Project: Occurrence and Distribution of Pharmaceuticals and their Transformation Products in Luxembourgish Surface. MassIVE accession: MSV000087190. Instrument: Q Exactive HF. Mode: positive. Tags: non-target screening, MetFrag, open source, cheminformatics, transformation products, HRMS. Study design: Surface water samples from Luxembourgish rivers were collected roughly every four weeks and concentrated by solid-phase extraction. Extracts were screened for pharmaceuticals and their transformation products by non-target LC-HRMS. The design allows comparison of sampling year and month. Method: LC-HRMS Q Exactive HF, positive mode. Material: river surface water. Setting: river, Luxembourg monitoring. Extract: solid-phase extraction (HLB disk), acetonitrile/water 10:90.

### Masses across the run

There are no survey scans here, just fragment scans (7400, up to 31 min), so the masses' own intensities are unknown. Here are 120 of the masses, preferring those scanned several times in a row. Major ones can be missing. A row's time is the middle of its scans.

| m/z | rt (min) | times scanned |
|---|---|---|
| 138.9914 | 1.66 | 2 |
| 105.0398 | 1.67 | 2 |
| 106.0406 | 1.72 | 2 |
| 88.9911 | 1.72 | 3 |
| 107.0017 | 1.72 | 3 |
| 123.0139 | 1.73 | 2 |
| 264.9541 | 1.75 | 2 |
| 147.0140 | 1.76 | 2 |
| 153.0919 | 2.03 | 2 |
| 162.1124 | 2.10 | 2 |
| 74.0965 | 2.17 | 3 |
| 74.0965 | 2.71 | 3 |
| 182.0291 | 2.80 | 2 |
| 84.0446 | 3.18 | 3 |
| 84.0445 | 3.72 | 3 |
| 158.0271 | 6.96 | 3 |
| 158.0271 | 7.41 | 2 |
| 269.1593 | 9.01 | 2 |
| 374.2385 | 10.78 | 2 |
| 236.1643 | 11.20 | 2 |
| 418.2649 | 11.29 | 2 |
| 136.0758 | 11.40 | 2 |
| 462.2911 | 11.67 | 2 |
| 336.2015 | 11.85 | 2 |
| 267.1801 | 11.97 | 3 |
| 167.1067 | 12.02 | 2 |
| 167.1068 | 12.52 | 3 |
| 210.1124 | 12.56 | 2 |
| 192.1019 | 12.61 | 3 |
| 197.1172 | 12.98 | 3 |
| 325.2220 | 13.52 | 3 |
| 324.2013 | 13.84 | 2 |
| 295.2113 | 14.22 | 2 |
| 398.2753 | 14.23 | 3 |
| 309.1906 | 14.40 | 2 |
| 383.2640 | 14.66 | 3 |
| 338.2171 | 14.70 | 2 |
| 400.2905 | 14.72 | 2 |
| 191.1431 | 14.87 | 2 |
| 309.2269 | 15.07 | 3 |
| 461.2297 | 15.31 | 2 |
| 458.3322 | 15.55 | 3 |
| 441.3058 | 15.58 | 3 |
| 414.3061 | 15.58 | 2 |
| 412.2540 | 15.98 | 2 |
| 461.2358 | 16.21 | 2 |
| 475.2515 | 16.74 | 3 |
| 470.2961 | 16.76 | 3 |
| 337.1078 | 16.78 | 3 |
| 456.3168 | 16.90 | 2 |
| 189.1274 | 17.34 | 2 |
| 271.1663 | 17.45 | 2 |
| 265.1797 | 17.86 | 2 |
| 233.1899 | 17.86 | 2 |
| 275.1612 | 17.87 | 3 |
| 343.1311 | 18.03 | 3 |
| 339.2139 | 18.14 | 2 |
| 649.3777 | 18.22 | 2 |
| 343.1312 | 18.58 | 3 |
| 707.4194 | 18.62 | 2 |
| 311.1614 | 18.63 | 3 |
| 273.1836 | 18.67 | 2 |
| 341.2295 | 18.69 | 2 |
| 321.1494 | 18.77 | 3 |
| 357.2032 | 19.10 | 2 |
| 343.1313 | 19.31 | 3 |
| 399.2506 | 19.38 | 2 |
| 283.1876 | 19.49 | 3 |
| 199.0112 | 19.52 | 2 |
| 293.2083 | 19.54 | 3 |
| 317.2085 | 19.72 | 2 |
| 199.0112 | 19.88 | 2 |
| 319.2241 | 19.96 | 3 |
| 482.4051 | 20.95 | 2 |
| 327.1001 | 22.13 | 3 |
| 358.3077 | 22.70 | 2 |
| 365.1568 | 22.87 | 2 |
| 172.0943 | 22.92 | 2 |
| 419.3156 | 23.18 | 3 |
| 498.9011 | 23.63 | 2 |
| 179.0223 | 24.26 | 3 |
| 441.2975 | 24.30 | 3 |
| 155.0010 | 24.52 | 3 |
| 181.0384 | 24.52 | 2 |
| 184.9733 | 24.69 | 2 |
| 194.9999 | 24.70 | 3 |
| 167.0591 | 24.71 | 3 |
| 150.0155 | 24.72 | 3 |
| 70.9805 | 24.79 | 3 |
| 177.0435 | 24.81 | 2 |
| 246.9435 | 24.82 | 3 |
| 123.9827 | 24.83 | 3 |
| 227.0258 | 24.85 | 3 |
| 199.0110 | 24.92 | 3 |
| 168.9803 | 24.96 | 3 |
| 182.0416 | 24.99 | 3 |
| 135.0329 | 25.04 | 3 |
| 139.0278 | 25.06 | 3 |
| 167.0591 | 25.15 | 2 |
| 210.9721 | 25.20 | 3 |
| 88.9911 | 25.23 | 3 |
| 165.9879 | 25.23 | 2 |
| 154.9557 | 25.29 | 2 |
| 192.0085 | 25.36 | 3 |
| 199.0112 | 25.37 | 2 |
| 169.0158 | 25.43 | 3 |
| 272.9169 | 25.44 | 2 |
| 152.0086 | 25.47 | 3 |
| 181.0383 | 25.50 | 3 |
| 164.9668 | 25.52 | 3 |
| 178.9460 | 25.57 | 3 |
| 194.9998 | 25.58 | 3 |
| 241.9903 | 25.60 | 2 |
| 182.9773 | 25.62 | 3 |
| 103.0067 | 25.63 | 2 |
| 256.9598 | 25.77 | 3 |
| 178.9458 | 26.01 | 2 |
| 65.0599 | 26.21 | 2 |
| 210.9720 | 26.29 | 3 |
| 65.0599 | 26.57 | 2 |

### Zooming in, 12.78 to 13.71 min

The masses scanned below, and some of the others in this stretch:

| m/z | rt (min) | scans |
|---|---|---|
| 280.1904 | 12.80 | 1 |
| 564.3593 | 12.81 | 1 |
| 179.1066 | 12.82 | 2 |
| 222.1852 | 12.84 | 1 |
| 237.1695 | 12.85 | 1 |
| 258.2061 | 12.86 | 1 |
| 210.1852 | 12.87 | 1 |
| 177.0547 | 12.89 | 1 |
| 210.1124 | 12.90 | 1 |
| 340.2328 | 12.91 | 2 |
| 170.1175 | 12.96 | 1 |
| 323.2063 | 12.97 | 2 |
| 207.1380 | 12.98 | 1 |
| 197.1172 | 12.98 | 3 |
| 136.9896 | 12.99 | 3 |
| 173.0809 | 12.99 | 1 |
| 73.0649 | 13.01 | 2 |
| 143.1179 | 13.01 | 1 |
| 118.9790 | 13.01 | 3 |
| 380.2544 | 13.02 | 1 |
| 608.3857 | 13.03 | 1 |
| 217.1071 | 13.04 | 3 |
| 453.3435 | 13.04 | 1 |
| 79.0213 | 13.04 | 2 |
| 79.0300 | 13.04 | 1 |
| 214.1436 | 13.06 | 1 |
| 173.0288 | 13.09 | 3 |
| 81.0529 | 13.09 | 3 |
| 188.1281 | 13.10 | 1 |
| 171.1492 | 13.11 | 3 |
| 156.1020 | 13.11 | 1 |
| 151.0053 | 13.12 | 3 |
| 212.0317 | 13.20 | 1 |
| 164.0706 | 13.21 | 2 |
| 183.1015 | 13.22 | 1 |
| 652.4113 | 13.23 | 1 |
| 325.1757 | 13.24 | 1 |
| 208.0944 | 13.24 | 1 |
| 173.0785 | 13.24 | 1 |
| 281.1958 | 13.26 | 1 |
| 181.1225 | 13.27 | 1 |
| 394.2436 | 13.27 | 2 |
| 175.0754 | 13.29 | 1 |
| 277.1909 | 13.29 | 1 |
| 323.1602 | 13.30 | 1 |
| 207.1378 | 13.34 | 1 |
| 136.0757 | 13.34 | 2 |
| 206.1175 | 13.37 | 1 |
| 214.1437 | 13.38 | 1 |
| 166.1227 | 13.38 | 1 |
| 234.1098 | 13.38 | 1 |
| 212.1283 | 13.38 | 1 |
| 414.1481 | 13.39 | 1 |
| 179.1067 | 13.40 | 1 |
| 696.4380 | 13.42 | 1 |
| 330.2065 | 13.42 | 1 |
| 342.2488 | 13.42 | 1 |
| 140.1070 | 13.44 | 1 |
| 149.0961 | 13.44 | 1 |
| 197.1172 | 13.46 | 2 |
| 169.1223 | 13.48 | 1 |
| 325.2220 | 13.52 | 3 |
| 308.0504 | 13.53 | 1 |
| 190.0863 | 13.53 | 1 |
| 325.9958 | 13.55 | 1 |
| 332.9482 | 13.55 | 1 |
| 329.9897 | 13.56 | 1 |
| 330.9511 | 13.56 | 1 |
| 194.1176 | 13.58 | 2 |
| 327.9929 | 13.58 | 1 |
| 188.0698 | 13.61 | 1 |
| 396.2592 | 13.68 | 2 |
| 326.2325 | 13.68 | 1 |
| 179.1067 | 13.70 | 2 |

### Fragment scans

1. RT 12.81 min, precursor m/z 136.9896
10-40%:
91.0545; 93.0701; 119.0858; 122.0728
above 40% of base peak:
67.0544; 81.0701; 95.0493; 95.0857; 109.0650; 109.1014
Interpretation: No annotation.

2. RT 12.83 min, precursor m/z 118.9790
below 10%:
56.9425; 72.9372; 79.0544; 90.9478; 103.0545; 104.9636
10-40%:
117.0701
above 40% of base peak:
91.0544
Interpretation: Unassigned.

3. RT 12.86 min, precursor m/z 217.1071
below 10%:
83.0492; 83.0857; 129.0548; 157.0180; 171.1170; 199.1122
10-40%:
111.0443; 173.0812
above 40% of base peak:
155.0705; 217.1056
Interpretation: Candidate ion formulas, none certain: C10H17O5+, score 0.84. The first would be C10H16O5 as [M+H]+. If C10H17O5+: peaks explained: 173.0812 C8H13O4+, 155.0705 C8H11O3+, 129.0548 C6H9O3+, 111.0443 C6H7O2+, 83.0857 C6H11+, 83.0492 C5H7O+.

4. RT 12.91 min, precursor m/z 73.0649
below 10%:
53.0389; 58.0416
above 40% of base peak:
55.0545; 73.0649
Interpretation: C4H9O+; most likely C4H8O as [M+H]+. No structure assigned. Confidence 0.95. Class: Organooxygen compounds.
Peak formulas, by exact mass:
55.0545 = C4H7+ loss of H2O
73.0649 = C4H9O+ precursor
Structure candidates for C4H8O [M+H]+, most likely first:
Butanone, CCC(C)=O 47%
2-methylpropanal, CC(C)C=O 11%
not listed 42%

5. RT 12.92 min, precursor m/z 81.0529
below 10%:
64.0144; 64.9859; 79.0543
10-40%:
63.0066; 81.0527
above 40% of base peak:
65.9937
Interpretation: Best ion formula, uncertain: C5H6N+. What was isolated is the M+1 isotope of that ion.

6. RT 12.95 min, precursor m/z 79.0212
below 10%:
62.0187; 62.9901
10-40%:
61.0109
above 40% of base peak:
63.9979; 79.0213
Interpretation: Dimethyl sulfoxide, C[S+](C)[O-]; C2H6OS, [M+H]+. No standard was run. Confidence 0.90.
Peak formulas, by exact mass:
61.0109 = C2H5S+ loss of H2O
79.0213 = C2H7OS+ precursor
Structure candidates for C2H6OS [M+H]+, most likely first:
Dimethyl sulfoxide, C[S+](C)[O-] 90%
not listed 10%

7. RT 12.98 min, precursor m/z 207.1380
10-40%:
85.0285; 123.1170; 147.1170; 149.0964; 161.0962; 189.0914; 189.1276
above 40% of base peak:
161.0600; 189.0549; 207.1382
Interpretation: Composition C13H19O2+; not identified further. Confidence 0.99.
Peak formulas, by exact mass:
85.0285 = C4H5O2+
123.1170 = C9H15+ loss of C4H4O2
147.1170 = C11H15+ loss of C2H4O2
149.0964 = C10H13O+ loss of C3H6O
161.0962 = C11H13O+ loss of C2H6O
189.1276 = C13H17O+ loss of H2O
207.1382 = C13H19O2+ precursor
Structure candidates for C13H18O2 [M+H]+, most likely first:
CC1=C(C(=O)C=CCO)C(C)(C)CC=C1 16%
CC(=O)C=C(O)C1=C(C)C=CCC1(C)C 9%
not listed 75%

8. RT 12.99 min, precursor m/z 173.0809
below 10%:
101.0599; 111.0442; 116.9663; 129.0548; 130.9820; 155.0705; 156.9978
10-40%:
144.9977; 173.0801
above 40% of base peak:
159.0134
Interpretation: Best ion formula, uncertain: C8H13O4+. May be an in-source fragment. Some main peaks are unassigned, so the spectrum may be mixed.

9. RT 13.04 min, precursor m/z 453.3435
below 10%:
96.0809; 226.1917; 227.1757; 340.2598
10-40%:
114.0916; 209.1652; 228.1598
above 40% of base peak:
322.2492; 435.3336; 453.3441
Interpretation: [M+H]+ of C24H44N4O4; best candidate, uncertain: O=C1CCCCCNC(=O)CCCCCNC(=O)CCCCCNC(=O)CCCCCN1. Confidence 0.64.
Peak formulas, by exact mass:
96.0809 = C6H10N+
114.0916 = C6H12NO+
209.1652 = C12H21N2O+
226.1917 = C12H24N3O+
228.1598 = C12H22NO3+
322.2492 = C18H32N3O2+
340.2598 = C18H34N3O3+
435.3336 = C24H43N4O3+ loss of H2O
453.3441 = C24H45N4O4+ precursor
Structure candidates for C24H44N4O4 [M+H]+, most likely first:
O=C1CCCCCNC(=O)CCCCCNC(=O)CCCCCNC(=O)CCCCCN1 64%
not listed 36%

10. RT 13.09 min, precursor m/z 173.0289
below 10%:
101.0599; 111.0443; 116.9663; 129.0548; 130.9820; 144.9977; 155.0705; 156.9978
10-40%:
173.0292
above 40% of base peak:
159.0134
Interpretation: Small ions: 111.0443 C6H7O2+.

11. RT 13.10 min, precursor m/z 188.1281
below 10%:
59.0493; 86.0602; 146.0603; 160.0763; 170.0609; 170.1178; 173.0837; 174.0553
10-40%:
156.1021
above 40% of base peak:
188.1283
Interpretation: Composition C9H18NO3+; not identified further.

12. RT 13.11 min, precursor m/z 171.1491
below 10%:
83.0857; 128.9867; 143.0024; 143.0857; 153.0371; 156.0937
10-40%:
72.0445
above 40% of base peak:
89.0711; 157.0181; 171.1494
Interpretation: [M+H]+ of C9H18N2O; best candidate, uncertain: 3-Cyclohexyl-1,1-dimethylurea, CN(C)C(=O)NC1CCCCC1. Confidence 0.52.
Peak formulas, by exact mass:
72.0445 = C3H6NO+ loss of C6H13N
83.0857 = C6H11+ loss of C3H8N2O
89.0711 = C3H9N2O+ loss of C6H10
171.1494 = C9H19N2O+ precursor
Structure candidates for C9H18N2O [M+H]+, most likely first:
3-Cyclohexyl-1,1-dimethylurea, CN(C)C(=O)NC1CCCCC1 52%
not listed 48%

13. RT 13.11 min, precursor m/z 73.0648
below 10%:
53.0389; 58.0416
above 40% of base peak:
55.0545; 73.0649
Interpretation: C4H9O+; most likely C4H8O as [M+H]+. No structure assigned. Confidence 0.95. Class: Organooxygen compounds.
Peak formulas, by exact mass:
55.0545 = C4H7+ loss of H2O
73.0649 = C4H9O+ precursor
Structure candidates for C4H8O [M+H]+, most likely first:
Butanone, CCC(C)=O 47%
2-methylpropanal, CC(C)C=O 11%
not listed 42%

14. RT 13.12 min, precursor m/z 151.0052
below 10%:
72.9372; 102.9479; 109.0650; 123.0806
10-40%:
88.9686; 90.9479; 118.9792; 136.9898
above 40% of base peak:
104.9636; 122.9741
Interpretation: Reads as inorganic or metal-containing ion. Confidence 0.80.

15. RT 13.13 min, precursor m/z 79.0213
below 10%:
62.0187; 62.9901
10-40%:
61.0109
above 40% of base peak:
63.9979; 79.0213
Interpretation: Dimethyl sulfoxide, C[S+](C)[O-]; C2H6OS, [M+H]+. No standard was run. Confidence 0.90.
Peak formulas, by exact mass:
61.0109 = C2H5S+ loss of H2O
79.0213 = C2H7OS+ precursor
Structure candidates for C2H6OS [M+H]+, most likely first:
Dimethyl sulfoxide, C[S+](C)[O-] 90%
not listed 10%

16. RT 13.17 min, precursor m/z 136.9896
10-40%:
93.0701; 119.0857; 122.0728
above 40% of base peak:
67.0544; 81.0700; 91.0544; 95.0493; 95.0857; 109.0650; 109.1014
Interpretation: Unknown.

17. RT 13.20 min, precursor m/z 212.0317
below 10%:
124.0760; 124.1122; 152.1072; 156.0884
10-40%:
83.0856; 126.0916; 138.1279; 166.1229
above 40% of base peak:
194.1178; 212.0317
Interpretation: Unknown.

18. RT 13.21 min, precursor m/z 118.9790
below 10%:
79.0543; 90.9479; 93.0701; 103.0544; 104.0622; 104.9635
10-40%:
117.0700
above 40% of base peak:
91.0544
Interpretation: Not annotated.

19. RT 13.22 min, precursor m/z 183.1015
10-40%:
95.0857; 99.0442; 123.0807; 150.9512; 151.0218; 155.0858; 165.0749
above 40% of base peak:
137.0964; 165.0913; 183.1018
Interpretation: Candidate ion formulas, none certain: C10H15O3+, score 0.84. The first would be C10H14O3 as [M+H]+. If C10H15O3+: fragments: 165.0913 C10H13O2+, 137.0964 C9H13O+, 123.0807 C8H11O+, 99.0442 C5H7O2+, 95.0857 C7H11+. Neutral losses: H2O to 165.0913, CH2O2 to 137.0964, C2H4O2 to 123.0807.

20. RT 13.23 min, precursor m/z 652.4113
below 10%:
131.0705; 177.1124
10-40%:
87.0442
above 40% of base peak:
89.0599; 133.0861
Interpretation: Tentative: HO-PEG14-OH (C28H58O15, [M+NH4]+), OCCOCCOCCOCCOCCOCCOCCOCCOCCOCCOCCOCCOCCOCCO, or a close isomer.
Peak formulas, by exact mass:
87.0442 = C4H7O2+
89.0599 = C4H9O2+
131.0705 = C6H11O3+
133.0861 = C6H13O3+
177.1124 = C8H17O4+

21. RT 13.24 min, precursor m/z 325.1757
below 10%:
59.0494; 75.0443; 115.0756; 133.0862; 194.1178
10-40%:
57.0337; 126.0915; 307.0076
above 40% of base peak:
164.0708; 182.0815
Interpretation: C16H25N2O5+; most likely C16H24N2O5 as [M+H]+. No structure assigned. Confidence 0.71.
Peak formulas, by exact mass:
57.0337 = C3H5O+
59.0494 = C3H7O+
75.0443 = C3H7O2+
115.0756 = C6H11O2+
126.0915 = C7H12NO+
133.0862 = C6H13O3+
164.0708 = C9H10NO2+
182.0815 = C9H12NO3+
194.1178 = C11H16NO2+

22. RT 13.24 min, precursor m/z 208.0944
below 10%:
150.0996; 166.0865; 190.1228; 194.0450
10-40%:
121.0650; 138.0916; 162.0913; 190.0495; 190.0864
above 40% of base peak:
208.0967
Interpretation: Composition C11H14NO3+; not identified further. Confidence 0.91.
Peak formulas, by exact mass:
121.0650 = C8H9O+ loss of C3H5NO2
138.0916 = C8H12NO+ loss of C3H2O2
162.0913 = C10H12NO+ loss of CH2O2
166.0865 = C9H12NO2+ loss of C2H2O
190.0864 = C11H12NO2+ loss of H2O
208.0967 = C11H14NO3+ precursor

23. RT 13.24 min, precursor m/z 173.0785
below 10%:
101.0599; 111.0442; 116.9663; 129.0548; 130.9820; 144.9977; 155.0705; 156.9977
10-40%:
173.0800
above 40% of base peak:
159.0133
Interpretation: Best ion formula, uncertain: C6H14NaO4+. This ion alone may not settle the call. Some main peaks are unassigned, so the spectrum may be mixed.

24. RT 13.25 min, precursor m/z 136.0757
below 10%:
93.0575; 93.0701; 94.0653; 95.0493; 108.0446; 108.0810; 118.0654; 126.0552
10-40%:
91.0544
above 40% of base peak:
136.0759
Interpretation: Composition C8H10NO+; not identified further. Confidence 1.00.
Peak formulas, by exact mass:
91.0544 = C7H7+ loss of CH3NO
93.0701 = C7H9+ loss of HNCO
94.0653 = C6H8N+ loss of C2H2O
95.0493 = C6H7O+ loss of C2H3N
108.0446 = C6H6NO+ loss of C2H4
108.0810 = C7H10N+ loss of CO
118.0654 = C8H8N+ loss of H2O
136.0759 = C8H10NO+ precursor

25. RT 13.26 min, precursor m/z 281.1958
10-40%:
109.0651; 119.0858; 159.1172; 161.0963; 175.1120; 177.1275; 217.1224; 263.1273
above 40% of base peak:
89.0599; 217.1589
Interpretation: Small ions: 89.0599 C4H9O2+.

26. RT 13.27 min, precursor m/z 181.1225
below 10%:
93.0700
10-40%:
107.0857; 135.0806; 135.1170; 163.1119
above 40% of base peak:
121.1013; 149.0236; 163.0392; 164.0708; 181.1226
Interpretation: C11H17O2+; most likely C11H16O2 as [M+H]+. No structure assigned.

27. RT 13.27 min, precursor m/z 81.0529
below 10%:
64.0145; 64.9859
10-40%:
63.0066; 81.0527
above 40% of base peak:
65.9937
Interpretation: Best ion formula, uncertain: C5H6N+. What was isolated is the M+1 isotope of that ion.

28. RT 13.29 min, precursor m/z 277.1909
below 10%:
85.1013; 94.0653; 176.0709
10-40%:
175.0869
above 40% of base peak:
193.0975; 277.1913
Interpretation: C16H25N2O2+; most likely C16H24N2O2 as [M+H]+. No structure assigned. Confidence 0.98.
Peak formulas, by exact mass:
85.1013 = C6H13+
94.0653 = C6H8N+
175.0869 = C10H11N2O+
176.0709 = C10H10NO2+
193.0975 = C10H13N2O2+ loss of C6H12
277.1913 = C16H25N2O2+ precursor

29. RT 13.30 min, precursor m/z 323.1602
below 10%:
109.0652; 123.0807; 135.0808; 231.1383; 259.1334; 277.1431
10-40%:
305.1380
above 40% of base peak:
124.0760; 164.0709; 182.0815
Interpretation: Best ion formula, uncertain: C16H23N2O5+. Confidence 0.57.
Peak formulas, by exact mass:
109.0652 = C7H9O+
123.0807 = C8H11O+
124.0760 = C7H10NO+
135.0808 = C9H11O+
164.0709 = C9H10NO2+
182.0815 = C9H12NO3+
231.1383 = C15H19O2+ loss of CH4N2O3

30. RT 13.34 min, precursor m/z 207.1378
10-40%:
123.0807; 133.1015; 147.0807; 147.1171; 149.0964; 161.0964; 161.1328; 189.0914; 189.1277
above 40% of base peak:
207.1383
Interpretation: Composition C13H19O2+; not identified further. Confidence 1.00.
Peak formulas, by exact mass:
123.0807 = C8H11O+ loss of C5H8O
133.1015 = C10H13+ loss of C3H6O2
147.0807 = C10H11O+ loss of C3H8O
147.1171 = C11H15+ loss of C2H4O2
149.0964 = C10H13O+ loss of C3H6O
161.0964 = C11H13O+ loss of C2H6O
161.1328 = C12H17+ loss of CH2O2
189.1277 = C13H17O+ loss of H2O
207.1383 = C13H19O2+ precursor

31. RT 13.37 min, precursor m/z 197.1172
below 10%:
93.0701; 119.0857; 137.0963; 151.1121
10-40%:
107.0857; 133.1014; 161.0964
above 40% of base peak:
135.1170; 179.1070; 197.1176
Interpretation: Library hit: Loliolide; C11H16O3; [M+H]+; CC1(C)CC(O)CC2(C)OC(=O)C=C12. Compound class: Organoheterocyclic compounds > Benzofurans.
Peak formulas, by exact mass:
93.0701 = C7H9+
107.0857 = C8H11+ loss of C3H6O3
119.0857 = C9H11+ loss of C2H6O3
133.1014 = C10H13+ loss of CH2O2 + H2O
135.1170 = C10H15+ loss of CH2O3
137.0963 = C9H13O+ loss of C2H4O2
151.1121 = C10H15O+ loss of CH2O2
161.0964 = C11H13O+ loss of 2 H2O
179.1070 = C11H15O2+ loss of H2O
197.1176 = C11H17O3+ precursor

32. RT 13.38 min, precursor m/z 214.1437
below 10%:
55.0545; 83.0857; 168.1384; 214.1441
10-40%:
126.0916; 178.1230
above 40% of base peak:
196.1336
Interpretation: Composition C11H20NO3+; not identified further. Confidence 1.00.
Peak formulas, by exact mass:
83.0857 = C6H11+
126.0916 = C7H12NO+ loss of C4H8O2
178.1230 = C11H16NO+ loss of 2 H2O
196.1336 = C11H18NO2+ loss of H2O
214.1441 = C11H20NO3+ precursor

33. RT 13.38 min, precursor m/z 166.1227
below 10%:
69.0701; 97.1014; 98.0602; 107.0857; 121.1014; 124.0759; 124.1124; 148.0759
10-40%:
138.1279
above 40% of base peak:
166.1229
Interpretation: Composition C10H16NO+; not identified further. Confidence 0.96.
Peak formulas, by exact mass:
69.0701 = C5H9+ loss of C5H7NO
97.1014 = C7H13+ loss of C3H3NO
98.0602 = C5H8NO+ loss of C5H8
107.0857 = C8H11+ loss of C2H5NO
121.1014 = C9H13+ loss of CH3NO
124.0759 = C7H10NO+ loss of C3H6
124.1124 = C8H14N+ loss of C2H2O
138.1279 = C9H16N+ loss of CO
166.1229 = C10H16NO+ precursor

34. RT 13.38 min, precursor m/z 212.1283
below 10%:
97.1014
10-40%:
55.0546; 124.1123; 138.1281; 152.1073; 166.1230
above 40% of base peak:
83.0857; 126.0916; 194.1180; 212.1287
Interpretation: C11H18NO3+; most likely C11H17NO3 as [M+H]+. No structure assigned. Confidence 0.85.
Peak formulas, by exact mass:
55.0546 = C4H7+
83.0857 = C6H11+
97.1014 = C7H13+
124.1123 = C8H14N+ loss of C3H4O3
126.0916 = C7H12NO+ loss of C4H6O2
138.1281 = C9H16N+ loss of C2H2O3
152.1073 = C9H14NO+ loss of C2H4O2
166.1230 = C10H16NO+ loss of CH2O2
194.1180 = C11H16NO2+ loss of H2O
212.1287 = C11H18NO3+ precursor

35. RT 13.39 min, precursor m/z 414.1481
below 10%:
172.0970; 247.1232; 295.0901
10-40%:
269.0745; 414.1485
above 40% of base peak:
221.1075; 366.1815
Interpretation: C21H24N3O4S+; most likely C21H23N3O4S as [M+H]+. No structure assigned. Confidence 0.98. Class: Benzothiazepines.
Peak formulas, by exact mass:
172.0970 = C8H14NO3+
221.1075 = C15H13N2+
247.1232 = C17H15N2+
269.0745 = C15H13N2OS+
366.1815 = C21H24N3O3+ loss of OS
414.1485 = C21H24N3O4S+ precursor
Structure candidates for C21H23N3O4S [M+H]+, most likely first:
O=C(O)COCCN1CCN(C2=Nc3ccccc3S(=O)c3ccccc32)CC1 (in silico) 20%
not listed 80%

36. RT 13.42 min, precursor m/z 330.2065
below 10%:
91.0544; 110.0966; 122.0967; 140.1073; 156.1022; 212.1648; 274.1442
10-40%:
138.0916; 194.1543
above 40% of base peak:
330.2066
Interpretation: C20H28NO3+; most likely C20H28NO3 as [M]+. No structure assigned. Confidence 0.72.
Peak formulas, by exact mass:
91.0544 = C7H7+
110.0966 = C7H12N+
122.0967 = C8H12N+
138.0916 = C8H12NO+
140.1073 = C8H14NO+
156.1022 = C8H14NO2+
194.1543 = C12H20NO+
212.1648 = C12H22NO2+
274.1442 = C16H20NO3+ loss of C4H8
330.2066 = C20H28NO3+ precursor
Structure candidates for C20H28NO3 [M]+, most likely first:
CCCC[N+]1(C)C2CC(OC(=O)Cc3ccccc3)CC1C1OC12 10%
CC(C)C[N+]1(C)C2CC(OC(=O)Cc3ccccc3)CC1C1OC12 (in silico) 6%
not listed 84%

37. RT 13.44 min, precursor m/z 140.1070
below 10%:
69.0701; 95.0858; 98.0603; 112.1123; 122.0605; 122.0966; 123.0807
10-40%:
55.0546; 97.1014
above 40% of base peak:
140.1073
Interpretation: Composition C8H14NO+; not identified further. Confidence 1.00.
Peak formulas, by exact mass:
55.0546 = C4H7+ loss of C4H7NO
69.0701 = C5H9+ loss of C3H5NO
95.0858 = C7H11+ loss of CH3NO
97.1014 = C7H13+ loss of HNCO
98.0603 = C5H8NO+ loss of C3H6
112.1123 = C7H14N+ loss of CO
122.0966 = C8H12N+ loss of H2O
123.0807 = C8H11O+ loss of NH3
140.1073 = C8H14NO+ precursor

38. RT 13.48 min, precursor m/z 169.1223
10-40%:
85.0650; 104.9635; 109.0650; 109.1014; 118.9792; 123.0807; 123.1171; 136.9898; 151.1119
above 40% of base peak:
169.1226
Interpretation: Composition C10H17O2+; not identified further. Confidence 1.00.
Peak formulas, by exact mass:
85.0650 = C5H9O+ loss of C5H8O
109.0650 = C7H9O+ loss of C3H8O
109.1014 = C8H13+ loss of C2H4O2
123.0807 = C8H11O+ loss of C2H6O
123.1171 = C9H15+ loss of CH2O2
151.1119 = C10H15O+ loss of H2O
169.1226 = C10H17O2+ precursor

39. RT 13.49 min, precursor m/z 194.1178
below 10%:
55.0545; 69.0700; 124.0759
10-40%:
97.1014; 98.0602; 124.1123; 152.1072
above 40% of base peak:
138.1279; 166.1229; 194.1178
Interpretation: Composition C11H16NO2+; not identified further. Confidence 0.92.
Peak formulas, by exact mass:
55.0545 = C4H7+
69.0700 = C5H9+
97.1014 = C7H13+ loss of C4H3NO2
98.0602 = C5H8NO+ loss of C6H8O
124.0759 = C7H10NO+ loss of C4H6O
124.1123 = C8H14N+ loss of C3H2O2
138.1279 = C9H16N+ loss of C2O2
152.1072 = C9H14NO+ loss of C2H2O
166.1229 = C10H16NO+ loss of CO
194.1178 = C11H16NO2+ precursor

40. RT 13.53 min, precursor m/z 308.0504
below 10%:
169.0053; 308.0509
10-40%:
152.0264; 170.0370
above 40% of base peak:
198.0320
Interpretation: Clopidogrel carboxylic acid, O=C(O)C(c1ccccc1Cl)N1CCc2sccc2C1; C15H14ClNO2S, [M+H]+. No standard was run. Confidence 0.99. Class: Carboxylic acids and derivatives.
Peak formulas, by exact mass:
152.0264 = C8H7ClN+
169.0053 = C8H6ClO2+ (piece *C(C(=O)O)c1ccccc1Cl)
170.0370 = C8H9ClNO+
198.0320 = C9H9ClNO2+
308.0509 = C15H15ClNO2S+ precursor
Structure candidates for C15H14ClNO2S [M+H]+, most likely first:
Clopidogrel carboxylic acid, O=C(O)C(c1ccccc1Cl)N1CCc2sccc2C1 99%
not listed 1%

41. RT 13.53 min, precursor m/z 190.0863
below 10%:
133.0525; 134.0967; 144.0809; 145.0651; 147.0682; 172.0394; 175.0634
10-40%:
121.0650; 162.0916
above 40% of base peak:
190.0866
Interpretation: Composition C11H12NO2+; not identified further. Confidence 1.00.
Peak formulas, by exact mass:
121.0650 = C8H9O+ loss of C3H3NO
134.0967 = C9H12N+ loss of C2O2
144.0809 = C10H10N+ loss of CH2O2
147.0682 = C9H9NO+•
162.0916 = C10H12NO+ loss of CO
190.0866 = C11H12NO2+ precursor

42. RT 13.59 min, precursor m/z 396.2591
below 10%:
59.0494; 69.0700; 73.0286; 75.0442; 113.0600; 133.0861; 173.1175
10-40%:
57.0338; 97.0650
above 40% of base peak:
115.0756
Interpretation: C18H38NO8+; most likely C18H34O8 as [M+NH4]+. No structure assigned. Confidence 0.93.
Peak formulas, by exact mass:
57.0338 = C3H5O+
59.0494 = C3H7O+
69.0700 = C5H9+
73.0286 = C3H5O2+
75.0442 = C3H7O2+
97.0650 = C6H9O+
113.0600 = C6H9O2+
115.0756 = C6H11O2+
133.0861 = C6H13O3+

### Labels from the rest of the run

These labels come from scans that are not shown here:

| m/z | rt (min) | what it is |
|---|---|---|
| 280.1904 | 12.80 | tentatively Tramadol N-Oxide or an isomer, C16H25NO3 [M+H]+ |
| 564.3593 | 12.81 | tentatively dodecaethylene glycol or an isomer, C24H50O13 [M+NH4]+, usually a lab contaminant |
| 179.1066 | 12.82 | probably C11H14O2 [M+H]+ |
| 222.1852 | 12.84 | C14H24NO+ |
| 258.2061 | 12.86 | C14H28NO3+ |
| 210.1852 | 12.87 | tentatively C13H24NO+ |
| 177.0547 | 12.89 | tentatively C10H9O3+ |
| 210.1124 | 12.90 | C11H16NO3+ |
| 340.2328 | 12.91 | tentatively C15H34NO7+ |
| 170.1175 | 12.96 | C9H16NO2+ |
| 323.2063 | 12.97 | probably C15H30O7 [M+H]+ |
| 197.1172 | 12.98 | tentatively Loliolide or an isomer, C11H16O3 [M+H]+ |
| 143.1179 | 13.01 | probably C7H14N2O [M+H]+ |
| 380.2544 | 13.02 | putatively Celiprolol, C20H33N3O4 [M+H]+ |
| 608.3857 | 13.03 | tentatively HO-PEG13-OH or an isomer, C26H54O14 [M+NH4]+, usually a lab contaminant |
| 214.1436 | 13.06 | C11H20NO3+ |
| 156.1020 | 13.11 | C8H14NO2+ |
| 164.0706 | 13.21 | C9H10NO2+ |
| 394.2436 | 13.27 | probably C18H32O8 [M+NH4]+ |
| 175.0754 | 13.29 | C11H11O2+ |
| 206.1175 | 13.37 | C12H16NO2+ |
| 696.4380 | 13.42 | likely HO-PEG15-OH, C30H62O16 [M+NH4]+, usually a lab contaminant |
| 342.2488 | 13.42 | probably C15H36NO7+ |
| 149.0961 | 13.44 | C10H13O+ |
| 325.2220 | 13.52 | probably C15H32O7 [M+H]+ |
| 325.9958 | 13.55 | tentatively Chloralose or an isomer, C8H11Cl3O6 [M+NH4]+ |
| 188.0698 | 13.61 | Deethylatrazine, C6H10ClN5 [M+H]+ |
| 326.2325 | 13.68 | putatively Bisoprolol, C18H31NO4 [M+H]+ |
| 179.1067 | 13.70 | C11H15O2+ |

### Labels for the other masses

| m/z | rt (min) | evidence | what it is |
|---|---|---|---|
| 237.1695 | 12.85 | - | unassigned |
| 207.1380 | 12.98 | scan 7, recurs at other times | C13H19O2+ (perhaps background, or a peak's tail) |
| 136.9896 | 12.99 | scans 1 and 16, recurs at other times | unassigned (perhaps background, or a peak's tail) |
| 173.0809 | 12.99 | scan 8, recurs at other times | tentatively C8H13O4+ (the spectrum may be mixed) (perhaps background, or a peak's tail) |
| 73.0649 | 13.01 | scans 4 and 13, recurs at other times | probably C4H8O [M+H]+ (perhaps background, or a peak's tail) |
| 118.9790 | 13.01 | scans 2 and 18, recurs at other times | unassigned (perhaps background, or a peak's tail) |
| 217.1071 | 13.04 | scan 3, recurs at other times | unassigned (perhaps background, or a peak's tail) |
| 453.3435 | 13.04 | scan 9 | tentatively O=C1CCCCCNC(=O)CCCCCNC(=O)CCCCCNC(=O)CCCCCN1, C24H44N4O4 [M+H]+, usually a lab contaminant |
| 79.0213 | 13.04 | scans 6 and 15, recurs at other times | Dimethyl sulfoxide, C2H6OS [M+H]+, usually a lab contaminant (perhaps background, or a peak's tail) |
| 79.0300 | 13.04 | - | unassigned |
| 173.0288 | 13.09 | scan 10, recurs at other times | unassigned (perhaps background, or a peak's tail) |
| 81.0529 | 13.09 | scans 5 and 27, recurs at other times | perhaps an isotope peak of C5H6N+ (perhaps background, or a peak's tail) |
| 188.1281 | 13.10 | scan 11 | probably C9H18NO3+ |
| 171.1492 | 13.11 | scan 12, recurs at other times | tentatively 3-Cyclohexyl-1,1-dimethylurea, C9H18N2O [M+H]+ (perhaps background, or a peak's tail) |
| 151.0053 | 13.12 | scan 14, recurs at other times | probably an inorganic or metal-containing ion (perhaps background, or a peak's tail) |
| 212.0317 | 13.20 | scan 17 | unassigned |
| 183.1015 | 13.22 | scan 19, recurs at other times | unassigned (perhaps background, or a peak's tail) |
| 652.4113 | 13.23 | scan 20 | tentatively HO-PEG14-OH or an isomer, C28H58O15 [M+NH4]+, usually a lab contaminant |
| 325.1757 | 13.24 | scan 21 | probably C16H24N2O5 [M+H]+ |
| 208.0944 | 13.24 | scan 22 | C11H14NO3+ |
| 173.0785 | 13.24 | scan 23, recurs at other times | tentatively C6H14NaO4+ (the spectrum may be mixed) (perhaps background, or a peak's tail) |
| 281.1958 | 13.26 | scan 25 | unassigned |
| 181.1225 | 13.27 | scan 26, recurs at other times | probably C11H16O2 [M+H]+ (perhaps background, or a peak's tail) |
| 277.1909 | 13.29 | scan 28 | probably C16H24N2O2 [M+H]+ |
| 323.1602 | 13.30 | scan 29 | tentatively C16H23N2O5+ |
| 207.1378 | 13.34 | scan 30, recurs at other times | C13H19O2+ (perhaps background, or a peak's tail) |
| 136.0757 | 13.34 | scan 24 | C8H10NO+ |
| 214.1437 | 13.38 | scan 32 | C11H20NO3+ |
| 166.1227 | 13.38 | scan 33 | C10H16NO+ |
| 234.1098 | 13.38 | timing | probably [M+Na]+ of the molecule that gives 212.1283 (C11H17NO3) |
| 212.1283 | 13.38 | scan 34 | probably C11H17NO3 [M+H]+ |
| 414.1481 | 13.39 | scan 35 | probably C21H23N3O4S [M+H]+ |
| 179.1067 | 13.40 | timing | probably [M+H-H2O]+ of the molecule that gives 197.1172 (putatively Loliolide) |
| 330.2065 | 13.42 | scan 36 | probably C20H28NO3 [M]+ |
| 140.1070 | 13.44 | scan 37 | C8H14NO+ |
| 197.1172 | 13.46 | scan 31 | putatively Loliolide, C11H16O3 [M+H]+ |
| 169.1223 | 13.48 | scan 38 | C10H17O2+ |
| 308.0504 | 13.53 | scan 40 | Clopidogrel carboxylic acid, C15H14ClNO2S [M+H]+ |
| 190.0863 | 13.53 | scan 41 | C11H12NO2+ |
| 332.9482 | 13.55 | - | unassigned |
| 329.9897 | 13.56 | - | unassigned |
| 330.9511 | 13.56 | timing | probably [M+Na]+ of the molecule that gives 325.9958 (tentatively Chloralose or an isomer) |
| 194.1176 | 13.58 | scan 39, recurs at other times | C11H16NO2+ (perhaps background, or a peak's tail) |
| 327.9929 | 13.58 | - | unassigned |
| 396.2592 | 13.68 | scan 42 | probably C18H34O8 [M+NH4]+ |

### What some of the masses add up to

- At 13.38 min, 2 masses probably come from one molecule, C11H17NO3: 212.1283 [M+H]+ and 234.1098 [M+Na]+.
- At 13.46 min, 2 masses probably come from one molecule, putatively Loliolide (C11H16O3): 197.1172 [M+H]+ and 179.1067 [M+H-H2O]+.
- At 13.55 min, 2 masses probably come from one molecule, tentatively Chloralose or an isomer (C8H11Cl3O6): 325.9958 [M+NH4]+ and 330.9511 [M+Na]+.